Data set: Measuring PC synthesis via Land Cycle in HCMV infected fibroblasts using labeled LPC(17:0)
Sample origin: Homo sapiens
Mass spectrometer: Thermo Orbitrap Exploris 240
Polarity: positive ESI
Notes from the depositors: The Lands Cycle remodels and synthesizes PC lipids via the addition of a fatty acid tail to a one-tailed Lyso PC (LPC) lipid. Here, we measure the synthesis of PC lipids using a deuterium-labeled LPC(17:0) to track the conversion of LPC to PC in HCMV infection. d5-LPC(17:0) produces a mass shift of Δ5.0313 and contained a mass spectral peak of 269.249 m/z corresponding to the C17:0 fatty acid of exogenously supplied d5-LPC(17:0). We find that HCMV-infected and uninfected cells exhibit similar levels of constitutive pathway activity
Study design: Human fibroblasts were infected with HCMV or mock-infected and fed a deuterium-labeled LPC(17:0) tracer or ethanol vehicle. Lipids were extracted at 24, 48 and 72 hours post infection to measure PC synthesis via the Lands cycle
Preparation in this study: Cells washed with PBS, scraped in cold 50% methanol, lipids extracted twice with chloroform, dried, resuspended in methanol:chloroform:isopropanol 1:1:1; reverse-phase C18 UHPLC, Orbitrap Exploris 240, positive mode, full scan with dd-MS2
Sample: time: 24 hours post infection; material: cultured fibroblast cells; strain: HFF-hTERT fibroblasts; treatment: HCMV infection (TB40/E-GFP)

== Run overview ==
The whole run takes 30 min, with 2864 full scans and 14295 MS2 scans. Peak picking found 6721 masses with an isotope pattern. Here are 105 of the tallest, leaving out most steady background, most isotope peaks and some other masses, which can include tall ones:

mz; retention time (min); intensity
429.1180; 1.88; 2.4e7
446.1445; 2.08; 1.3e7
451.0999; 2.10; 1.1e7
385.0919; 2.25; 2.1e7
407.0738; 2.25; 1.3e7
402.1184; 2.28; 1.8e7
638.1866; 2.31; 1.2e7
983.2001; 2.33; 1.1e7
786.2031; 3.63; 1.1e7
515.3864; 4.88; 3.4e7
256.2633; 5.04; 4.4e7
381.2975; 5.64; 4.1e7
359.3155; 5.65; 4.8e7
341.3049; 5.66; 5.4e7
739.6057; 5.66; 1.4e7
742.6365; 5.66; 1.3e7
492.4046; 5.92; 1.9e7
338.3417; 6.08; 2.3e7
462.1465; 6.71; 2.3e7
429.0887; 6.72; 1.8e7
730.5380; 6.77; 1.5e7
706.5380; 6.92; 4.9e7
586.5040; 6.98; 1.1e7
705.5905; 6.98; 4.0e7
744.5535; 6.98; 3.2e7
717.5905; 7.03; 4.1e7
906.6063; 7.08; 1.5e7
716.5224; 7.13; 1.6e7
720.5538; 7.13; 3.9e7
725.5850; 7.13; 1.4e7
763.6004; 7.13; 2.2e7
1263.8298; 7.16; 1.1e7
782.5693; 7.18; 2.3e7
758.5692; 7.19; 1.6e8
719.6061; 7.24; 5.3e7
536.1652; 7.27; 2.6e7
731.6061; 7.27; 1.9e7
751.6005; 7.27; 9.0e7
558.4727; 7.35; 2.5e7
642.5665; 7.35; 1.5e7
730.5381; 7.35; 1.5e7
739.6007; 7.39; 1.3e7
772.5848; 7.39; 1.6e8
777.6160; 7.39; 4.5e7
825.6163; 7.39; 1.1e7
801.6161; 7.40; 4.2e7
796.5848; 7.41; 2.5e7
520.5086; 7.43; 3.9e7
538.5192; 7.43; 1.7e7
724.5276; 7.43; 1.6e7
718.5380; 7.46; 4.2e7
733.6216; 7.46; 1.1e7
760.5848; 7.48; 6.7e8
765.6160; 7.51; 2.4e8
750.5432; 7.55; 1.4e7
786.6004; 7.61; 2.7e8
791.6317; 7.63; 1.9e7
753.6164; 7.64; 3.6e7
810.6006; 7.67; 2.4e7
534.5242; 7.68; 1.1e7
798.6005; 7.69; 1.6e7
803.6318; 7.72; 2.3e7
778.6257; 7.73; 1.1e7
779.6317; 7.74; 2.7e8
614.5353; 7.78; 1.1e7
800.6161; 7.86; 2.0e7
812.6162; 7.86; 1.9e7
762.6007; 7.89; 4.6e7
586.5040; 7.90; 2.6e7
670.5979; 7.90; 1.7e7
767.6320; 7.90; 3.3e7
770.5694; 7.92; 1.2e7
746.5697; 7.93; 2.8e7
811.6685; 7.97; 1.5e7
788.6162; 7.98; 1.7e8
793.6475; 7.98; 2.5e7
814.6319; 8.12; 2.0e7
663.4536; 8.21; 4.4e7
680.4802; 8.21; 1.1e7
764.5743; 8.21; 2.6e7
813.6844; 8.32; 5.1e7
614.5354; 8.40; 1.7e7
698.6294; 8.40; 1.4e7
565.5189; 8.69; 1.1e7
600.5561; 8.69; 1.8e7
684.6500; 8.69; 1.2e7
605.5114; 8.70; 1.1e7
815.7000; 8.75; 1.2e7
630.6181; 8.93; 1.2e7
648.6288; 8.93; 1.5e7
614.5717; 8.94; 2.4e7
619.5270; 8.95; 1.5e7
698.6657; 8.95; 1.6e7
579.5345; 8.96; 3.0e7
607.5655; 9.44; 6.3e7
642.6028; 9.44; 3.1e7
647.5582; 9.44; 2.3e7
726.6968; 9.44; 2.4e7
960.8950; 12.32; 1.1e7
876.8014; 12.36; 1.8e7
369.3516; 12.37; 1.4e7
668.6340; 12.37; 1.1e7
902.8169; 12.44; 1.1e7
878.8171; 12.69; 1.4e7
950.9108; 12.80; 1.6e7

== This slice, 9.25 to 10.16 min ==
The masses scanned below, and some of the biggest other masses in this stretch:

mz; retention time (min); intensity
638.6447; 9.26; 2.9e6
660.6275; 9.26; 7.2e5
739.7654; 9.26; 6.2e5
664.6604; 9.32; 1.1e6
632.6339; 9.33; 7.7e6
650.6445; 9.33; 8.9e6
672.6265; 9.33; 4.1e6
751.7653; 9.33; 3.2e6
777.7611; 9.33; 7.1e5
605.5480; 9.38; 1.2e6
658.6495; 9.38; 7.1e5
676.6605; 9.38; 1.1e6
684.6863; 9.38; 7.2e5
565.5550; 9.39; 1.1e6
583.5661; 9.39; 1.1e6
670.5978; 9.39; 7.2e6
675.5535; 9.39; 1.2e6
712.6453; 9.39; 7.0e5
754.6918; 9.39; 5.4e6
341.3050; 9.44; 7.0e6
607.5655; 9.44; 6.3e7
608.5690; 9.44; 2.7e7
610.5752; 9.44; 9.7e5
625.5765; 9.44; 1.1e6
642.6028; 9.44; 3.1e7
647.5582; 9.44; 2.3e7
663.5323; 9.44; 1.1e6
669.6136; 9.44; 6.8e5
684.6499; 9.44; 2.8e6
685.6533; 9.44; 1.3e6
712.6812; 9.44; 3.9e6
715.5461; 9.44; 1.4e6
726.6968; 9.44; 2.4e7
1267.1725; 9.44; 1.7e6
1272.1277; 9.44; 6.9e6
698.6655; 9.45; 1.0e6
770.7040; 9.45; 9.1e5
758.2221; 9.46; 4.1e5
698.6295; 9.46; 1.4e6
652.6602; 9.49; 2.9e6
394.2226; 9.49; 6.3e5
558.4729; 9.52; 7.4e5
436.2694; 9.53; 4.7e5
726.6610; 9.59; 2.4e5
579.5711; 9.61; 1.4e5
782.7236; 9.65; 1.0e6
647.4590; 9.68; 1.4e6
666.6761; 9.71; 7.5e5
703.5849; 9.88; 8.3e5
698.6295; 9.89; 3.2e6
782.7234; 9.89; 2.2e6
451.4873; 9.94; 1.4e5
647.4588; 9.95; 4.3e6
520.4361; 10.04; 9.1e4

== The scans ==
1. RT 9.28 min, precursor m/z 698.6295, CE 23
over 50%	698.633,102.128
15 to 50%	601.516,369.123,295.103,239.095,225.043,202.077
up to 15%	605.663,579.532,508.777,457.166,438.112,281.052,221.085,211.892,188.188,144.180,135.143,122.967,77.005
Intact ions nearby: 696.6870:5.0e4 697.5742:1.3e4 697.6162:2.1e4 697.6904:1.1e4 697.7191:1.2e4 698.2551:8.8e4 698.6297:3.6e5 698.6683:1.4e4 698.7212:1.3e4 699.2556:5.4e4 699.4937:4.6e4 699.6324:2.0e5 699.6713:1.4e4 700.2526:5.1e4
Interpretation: Tentative composition C42H84NO6+. This scan alone may not settle the call.

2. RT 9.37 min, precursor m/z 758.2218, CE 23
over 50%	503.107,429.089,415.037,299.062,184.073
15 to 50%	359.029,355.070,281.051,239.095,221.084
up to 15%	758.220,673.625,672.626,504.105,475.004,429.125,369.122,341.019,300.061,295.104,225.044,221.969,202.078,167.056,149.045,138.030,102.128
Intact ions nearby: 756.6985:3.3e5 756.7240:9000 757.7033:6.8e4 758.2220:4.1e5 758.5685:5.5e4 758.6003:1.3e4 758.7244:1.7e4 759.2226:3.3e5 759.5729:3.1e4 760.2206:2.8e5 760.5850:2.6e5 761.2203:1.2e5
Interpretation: No confident match or formula.

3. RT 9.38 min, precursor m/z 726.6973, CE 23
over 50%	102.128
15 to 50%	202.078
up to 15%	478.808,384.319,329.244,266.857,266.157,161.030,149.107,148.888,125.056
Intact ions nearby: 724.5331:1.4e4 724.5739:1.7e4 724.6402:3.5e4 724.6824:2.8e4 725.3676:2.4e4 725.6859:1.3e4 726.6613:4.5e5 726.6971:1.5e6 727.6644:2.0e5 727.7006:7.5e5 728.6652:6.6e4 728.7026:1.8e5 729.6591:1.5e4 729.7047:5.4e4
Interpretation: Tentative composition C45H92NO5+. This scan alone may not settle the call.

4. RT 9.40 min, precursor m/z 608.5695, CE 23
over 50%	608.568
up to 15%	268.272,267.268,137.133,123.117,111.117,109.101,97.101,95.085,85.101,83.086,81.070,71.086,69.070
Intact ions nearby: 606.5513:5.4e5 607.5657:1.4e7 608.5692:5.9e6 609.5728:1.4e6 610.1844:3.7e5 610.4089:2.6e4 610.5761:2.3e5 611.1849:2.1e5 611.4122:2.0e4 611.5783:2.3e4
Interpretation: Tentative composition C39H75O4+.

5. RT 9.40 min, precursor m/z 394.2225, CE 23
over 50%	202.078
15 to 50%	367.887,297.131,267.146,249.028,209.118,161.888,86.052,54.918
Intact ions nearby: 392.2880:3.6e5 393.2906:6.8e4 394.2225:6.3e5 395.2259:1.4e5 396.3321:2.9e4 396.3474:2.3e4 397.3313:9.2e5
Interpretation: Tentative composition C21H32NO6+. This ion alone may not settle the call.

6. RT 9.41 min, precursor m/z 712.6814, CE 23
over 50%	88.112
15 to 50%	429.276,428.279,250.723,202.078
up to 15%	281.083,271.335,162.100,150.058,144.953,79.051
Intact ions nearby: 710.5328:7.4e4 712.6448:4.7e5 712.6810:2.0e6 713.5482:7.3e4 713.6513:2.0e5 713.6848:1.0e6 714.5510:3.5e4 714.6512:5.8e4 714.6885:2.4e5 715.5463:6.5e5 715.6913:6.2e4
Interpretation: Tentative composition C44H90NO5+.

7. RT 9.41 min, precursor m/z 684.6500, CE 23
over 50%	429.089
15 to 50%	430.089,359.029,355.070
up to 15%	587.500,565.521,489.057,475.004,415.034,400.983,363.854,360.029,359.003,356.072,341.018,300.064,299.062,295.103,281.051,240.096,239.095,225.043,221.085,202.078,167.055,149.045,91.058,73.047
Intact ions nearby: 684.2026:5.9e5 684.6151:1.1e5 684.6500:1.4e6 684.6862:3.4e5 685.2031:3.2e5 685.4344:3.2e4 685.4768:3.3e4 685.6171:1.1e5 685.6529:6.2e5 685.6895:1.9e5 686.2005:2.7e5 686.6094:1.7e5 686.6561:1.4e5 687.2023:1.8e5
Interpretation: Tentative composition C42H86NO5+. This spectrum alone may not be enough to confirm it. Some main peaks are unassigned, so the spectrum may be mixed.

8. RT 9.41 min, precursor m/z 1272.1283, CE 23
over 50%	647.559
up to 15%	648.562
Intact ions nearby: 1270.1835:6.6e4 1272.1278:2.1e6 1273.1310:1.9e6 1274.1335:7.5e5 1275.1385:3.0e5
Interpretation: Tentative composition C78H152NaO10+. Some main peaks are unassigned, so the spectrum may be mixed.

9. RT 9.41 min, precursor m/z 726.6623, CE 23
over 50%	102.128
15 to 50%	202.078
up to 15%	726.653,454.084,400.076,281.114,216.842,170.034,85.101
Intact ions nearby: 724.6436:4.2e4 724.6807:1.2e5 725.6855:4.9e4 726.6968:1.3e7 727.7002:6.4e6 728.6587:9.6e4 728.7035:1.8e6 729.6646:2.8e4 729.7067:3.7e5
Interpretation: Tentative composition C44H88NO6+.
Peaks:
- 726.653 C44H88NO6+ precursor
- 85.101 C6H13+

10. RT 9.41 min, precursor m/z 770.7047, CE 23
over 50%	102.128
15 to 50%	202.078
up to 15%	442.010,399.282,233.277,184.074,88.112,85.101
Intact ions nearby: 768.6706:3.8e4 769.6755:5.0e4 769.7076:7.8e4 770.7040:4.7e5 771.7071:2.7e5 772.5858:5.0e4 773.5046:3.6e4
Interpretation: Unknown.

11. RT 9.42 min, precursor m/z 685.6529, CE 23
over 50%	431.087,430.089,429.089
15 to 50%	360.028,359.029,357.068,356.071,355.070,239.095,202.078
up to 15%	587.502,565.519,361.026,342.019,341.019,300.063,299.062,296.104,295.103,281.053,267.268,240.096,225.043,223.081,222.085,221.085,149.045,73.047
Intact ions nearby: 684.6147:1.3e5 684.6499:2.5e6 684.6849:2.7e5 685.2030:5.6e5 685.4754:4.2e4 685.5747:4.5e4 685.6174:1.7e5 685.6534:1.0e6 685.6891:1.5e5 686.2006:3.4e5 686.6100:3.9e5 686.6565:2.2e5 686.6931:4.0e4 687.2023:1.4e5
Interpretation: Likely siloxane background ion. The spectrum may be mixed.

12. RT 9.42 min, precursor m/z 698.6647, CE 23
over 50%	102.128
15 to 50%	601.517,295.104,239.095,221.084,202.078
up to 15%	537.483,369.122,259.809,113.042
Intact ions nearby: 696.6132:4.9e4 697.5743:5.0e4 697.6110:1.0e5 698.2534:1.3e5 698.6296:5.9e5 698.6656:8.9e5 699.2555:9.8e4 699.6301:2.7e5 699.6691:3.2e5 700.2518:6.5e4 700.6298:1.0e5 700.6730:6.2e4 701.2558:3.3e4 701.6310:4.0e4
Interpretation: Ion formula C43H88NO5+; adduct and structure open.

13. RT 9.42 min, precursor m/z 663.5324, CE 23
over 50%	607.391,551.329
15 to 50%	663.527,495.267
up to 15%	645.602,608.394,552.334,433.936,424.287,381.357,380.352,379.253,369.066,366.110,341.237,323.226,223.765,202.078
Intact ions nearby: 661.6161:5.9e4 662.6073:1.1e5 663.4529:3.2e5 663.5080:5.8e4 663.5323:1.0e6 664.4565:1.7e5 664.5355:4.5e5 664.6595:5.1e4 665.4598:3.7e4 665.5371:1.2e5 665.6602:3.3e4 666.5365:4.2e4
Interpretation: Tentative composition C39H76KO5+. This ion alone may not settle the call. Some main peaks are unassigned, so the spectrum may be mixed.

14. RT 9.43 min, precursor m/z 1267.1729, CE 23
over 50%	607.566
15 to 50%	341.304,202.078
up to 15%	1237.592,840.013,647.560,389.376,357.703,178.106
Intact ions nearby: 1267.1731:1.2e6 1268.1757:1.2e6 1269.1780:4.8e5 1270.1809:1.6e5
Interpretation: Ion formula C78H156NO10+; adduct and structure open. This ion alone may not settle the call. Some main peaks are unassigned, so the spectrum may be mixed.

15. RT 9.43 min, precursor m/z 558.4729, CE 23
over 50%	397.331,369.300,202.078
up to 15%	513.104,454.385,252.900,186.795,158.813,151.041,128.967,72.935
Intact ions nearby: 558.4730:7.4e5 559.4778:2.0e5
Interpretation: Likely formula C32H60O6 ([M+NH4]+, ion C32H64NO6+). Class: Glycerolipids. This scan alone may not settle the call.
Peaks:
- 397.331 C24H45O4+ (C8H19NO2 lost)
- 369.300 C22H41O4+ (C10H23NO2 lost)
Structure candidates for C32H60O6 [M+NH4]+, most likely first:
- 2,2-bis(octanoyloxymethyl)butyl decanoate, CCCCCCCCCC(=O)OCC(CC)(COC(=O)CCCCCCC)COC(=O)CCCCCCC 0.08
- none of these 0.92

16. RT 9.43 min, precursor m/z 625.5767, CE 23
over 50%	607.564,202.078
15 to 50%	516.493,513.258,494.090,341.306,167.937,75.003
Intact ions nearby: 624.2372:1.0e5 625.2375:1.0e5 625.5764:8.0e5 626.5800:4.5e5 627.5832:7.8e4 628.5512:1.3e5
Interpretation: Appears at about the same time as scan 13, and together they fit one molecule, C39H76O5, as [M+K]+ there and [M+H]+ here. That would make the ion C39H77O5+.

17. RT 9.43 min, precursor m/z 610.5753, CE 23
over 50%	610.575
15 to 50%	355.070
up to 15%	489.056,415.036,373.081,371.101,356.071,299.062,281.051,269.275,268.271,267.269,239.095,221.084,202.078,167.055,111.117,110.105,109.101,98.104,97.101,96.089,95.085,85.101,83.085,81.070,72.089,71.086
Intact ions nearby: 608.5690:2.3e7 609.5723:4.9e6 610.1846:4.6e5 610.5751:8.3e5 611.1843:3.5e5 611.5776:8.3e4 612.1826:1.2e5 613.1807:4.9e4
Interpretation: Likely siloxane background ion.

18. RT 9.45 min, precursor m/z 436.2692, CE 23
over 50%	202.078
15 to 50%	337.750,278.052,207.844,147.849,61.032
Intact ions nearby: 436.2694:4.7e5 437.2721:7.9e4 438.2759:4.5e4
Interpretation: Tentative composition C24H38NO6+. This scan alone may not settle the call. Some main peaks are unassigned, so the spectrum may be mixed.

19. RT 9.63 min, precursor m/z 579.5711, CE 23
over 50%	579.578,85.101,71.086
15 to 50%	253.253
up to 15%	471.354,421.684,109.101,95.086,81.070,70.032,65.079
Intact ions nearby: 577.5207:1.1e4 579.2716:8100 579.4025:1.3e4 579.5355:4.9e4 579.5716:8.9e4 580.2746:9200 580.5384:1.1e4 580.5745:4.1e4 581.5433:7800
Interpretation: Tentative composition C38H75O3+.
Peaks:
- 253.253 C17H33O+
- 109.101 C8H13+
- 95.086 C7H11+
- 85.101 C6H13+
- 81.070 C6H9+
- 71.086 C5H11+

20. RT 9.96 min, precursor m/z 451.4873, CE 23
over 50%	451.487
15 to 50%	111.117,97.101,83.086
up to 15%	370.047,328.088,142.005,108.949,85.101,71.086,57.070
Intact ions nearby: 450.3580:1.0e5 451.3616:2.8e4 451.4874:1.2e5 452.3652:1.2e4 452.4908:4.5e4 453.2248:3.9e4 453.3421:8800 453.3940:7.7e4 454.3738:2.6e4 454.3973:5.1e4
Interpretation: Likely formula C31H62O ([M+H]+, ion C31H63O+).
Peaks:
- 451.487 C31H63O+ precursor
- 111.117 C8H15+
- 97.101 C7H13+
- 85.101 C6H13+
- 83.086 C6H11+
- 71.086 C5H11+
- 57.070 C4H9+
Structure candidates for C31H62O [M+H]+, most likely first:
- hentriacontan-6-one, CCCCCCCCCCCCCCCCCCCCCCCCCC(=O)CCCCC 0.06
- hentriacontan-8-one, CCCCCCCCCCCCCCCCCCCCCCCC(=O)CCCCCCC 0.05
- none of these 0.89

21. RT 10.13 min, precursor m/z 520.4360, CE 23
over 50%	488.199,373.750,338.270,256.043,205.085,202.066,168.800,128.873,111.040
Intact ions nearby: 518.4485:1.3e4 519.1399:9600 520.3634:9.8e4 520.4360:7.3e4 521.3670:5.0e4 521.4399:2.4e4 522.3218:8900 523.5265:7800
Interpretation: Tentative composition C32H58NO4+. Some main peaks are unassigned, so the spectrum may be mixed. The spectrum may be mixed.

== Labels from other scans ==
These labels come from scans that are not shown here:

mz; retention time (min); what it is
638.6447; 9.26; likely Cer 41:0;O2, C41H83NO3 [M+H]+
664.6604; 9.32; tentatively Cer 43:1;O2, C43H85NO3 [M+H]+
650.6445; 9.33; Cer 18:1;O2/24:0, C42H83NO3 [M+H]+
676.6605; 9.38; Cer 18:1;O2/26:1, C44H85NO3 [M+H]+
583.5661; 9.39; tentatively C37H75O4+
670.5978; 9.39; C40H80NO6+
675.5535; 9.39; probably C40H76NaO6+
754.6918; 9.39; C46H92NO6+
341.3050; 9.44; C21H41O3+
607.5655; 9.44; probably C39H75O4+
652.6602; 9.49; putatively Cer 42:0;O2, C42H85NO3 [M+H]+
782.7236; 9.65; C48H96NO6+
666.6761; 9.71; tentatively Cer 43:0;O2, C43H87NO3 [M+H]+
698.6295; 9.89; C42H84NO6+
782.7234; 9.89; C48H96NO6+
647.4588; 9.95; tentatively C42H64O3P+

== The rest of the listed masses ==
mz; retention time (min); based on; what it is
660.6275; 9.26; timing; probably [M+Na]+ of the molecule that gives 638.6447 (likely Cer 41:0;O2)
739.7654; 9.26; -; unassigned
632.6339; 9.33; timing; probably [M+H-H2O]+ of the molecule that gives 650.6445 (Cer 18:1;O2/24:0)
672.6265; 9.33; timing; probably [M+Na]+ of the molecule that gives 650.6445 (Cer 18:1;O2/24:0)
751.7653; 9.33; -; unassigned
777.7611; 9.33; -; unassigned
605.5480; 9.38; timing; probably [M+Na]+ of the molecule that gives 583.5661 (tentatively C37H74O4)
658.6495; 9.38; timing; probably [M+H-H2O]+ of the molecule that gives 676.6605 (Cer 18:1;O2/26:1)
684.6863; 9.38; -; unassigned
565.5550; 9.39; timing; probably [M+H-H2O]+ of the molecule that gives 583.5661 (tentatively C37H74O4)
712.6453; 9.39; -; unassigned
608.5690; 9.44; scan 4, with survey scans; probably an isotope peak of 607.5655
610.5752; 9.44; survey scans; probably an isotope peak of 607.5655
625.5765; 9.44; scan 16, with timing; probably [M+H]+ of the molecule that gives 663.5323 (tentatively C39H76O5)
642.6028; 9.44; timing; probably [M+NH4]+ of the molecule that gives 663.5323 (tentatively C39H76O5)
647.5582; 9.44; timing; probably [M+Na]+ of the molecule that gives 663.5323 (tentatively C39H76O5)
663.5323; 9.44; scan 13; tentatively C39H76KO5+ (the spectrum may be mixed), which with 625.5765, 647.5582, 642.6028 and 1272.1277 fits [M+K]+ of C39H76O5
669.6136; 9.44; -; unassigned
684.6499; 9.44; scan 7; tentatively C42H86NO5+ (the spectrum may be mixed)
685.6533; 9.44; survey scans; probably an isotope peak of 684.6499
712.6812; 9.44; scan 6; tentatively C44H90NO5+
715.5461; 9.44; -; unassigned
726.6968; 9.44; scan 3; tentatively C45H92NO5+
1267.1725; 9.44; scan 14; probably C78H156NO10+ (the spectrum may be mixed)
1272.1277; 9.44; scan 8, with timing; probably [2M+Na]+ of the molecule that gives 663.5323 (tentatively C39H76O5)
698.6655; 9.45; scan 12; probably C43H88NO5+
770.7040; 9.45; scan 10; unassigned
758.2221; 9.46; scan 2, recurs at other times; unassigned (perhaps background, or a peak's tail)
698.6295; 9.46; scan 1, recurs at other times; tentatively C42H84NO6+ (perhaps background, or a peak's tail)
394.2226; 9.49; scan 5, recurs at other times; tentatively C21H32NO6+ (perhaps background, or a peak's tail)
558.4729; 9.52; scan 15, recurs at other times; probably C32H60O6 [M+NH4]+ (perhaps background, or a peak's tail)
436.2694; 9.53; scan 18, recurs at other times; tentatively C24H38NO6+ (the spectrum may be mixed) (perhaps background, or a peak's tail)
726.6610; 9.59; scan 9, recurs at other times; tentatively C44H88NO6+ (perhaps background, or a peak's tail)
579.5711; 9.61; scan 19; tentatively C38H75O3+
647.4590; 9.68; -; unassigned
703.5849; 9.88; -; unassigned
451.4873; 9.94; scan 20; probably C31H62O [M+H]+
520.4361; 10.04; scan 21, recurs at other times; tentatively C32H58NO4+ (the spectrum may be mixed) (perhaps background, or a peak's tail)

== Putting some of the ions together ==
- At 9.26 min, 2 masses probably come from one molecule, likely Cer 41:0;O2 (C41H83NO3): 638.6447 [M+H]+ and 660.6275 [M+Na]+.
- At 9.33 min, 3 masses probably come from one molecule, Cer 18:1;O2/24:0 (C42H83NO3): 650.6445 [M+H]+, 672.6265 [M+Na]+ and 632.6339 [M+H-H2O]+.
- At 9.38 min, 2 masses probably come from one molecule, Cer 18:1;O2/26:1 (C44H85NO3): 676.6605 [M+H]+ and 658.6495 [M+H-H2O]+.
- At 9.39 min, 3 masses probably come from one molecule, C37H74O4: 583.5661 [M+H]+, 605.5480 [M+Na]+ and 565.5550 [M+H-H2O]+.
- At 9.44 min, 5 masses probably come from one molecule, C39H76O5: 663.5323 [M+K]+, 625.5765 [M+H]+, 647.5582 [M+Na]+, 642.6028 [M+NH4]+ and 1272.1277 [2M+Na]+.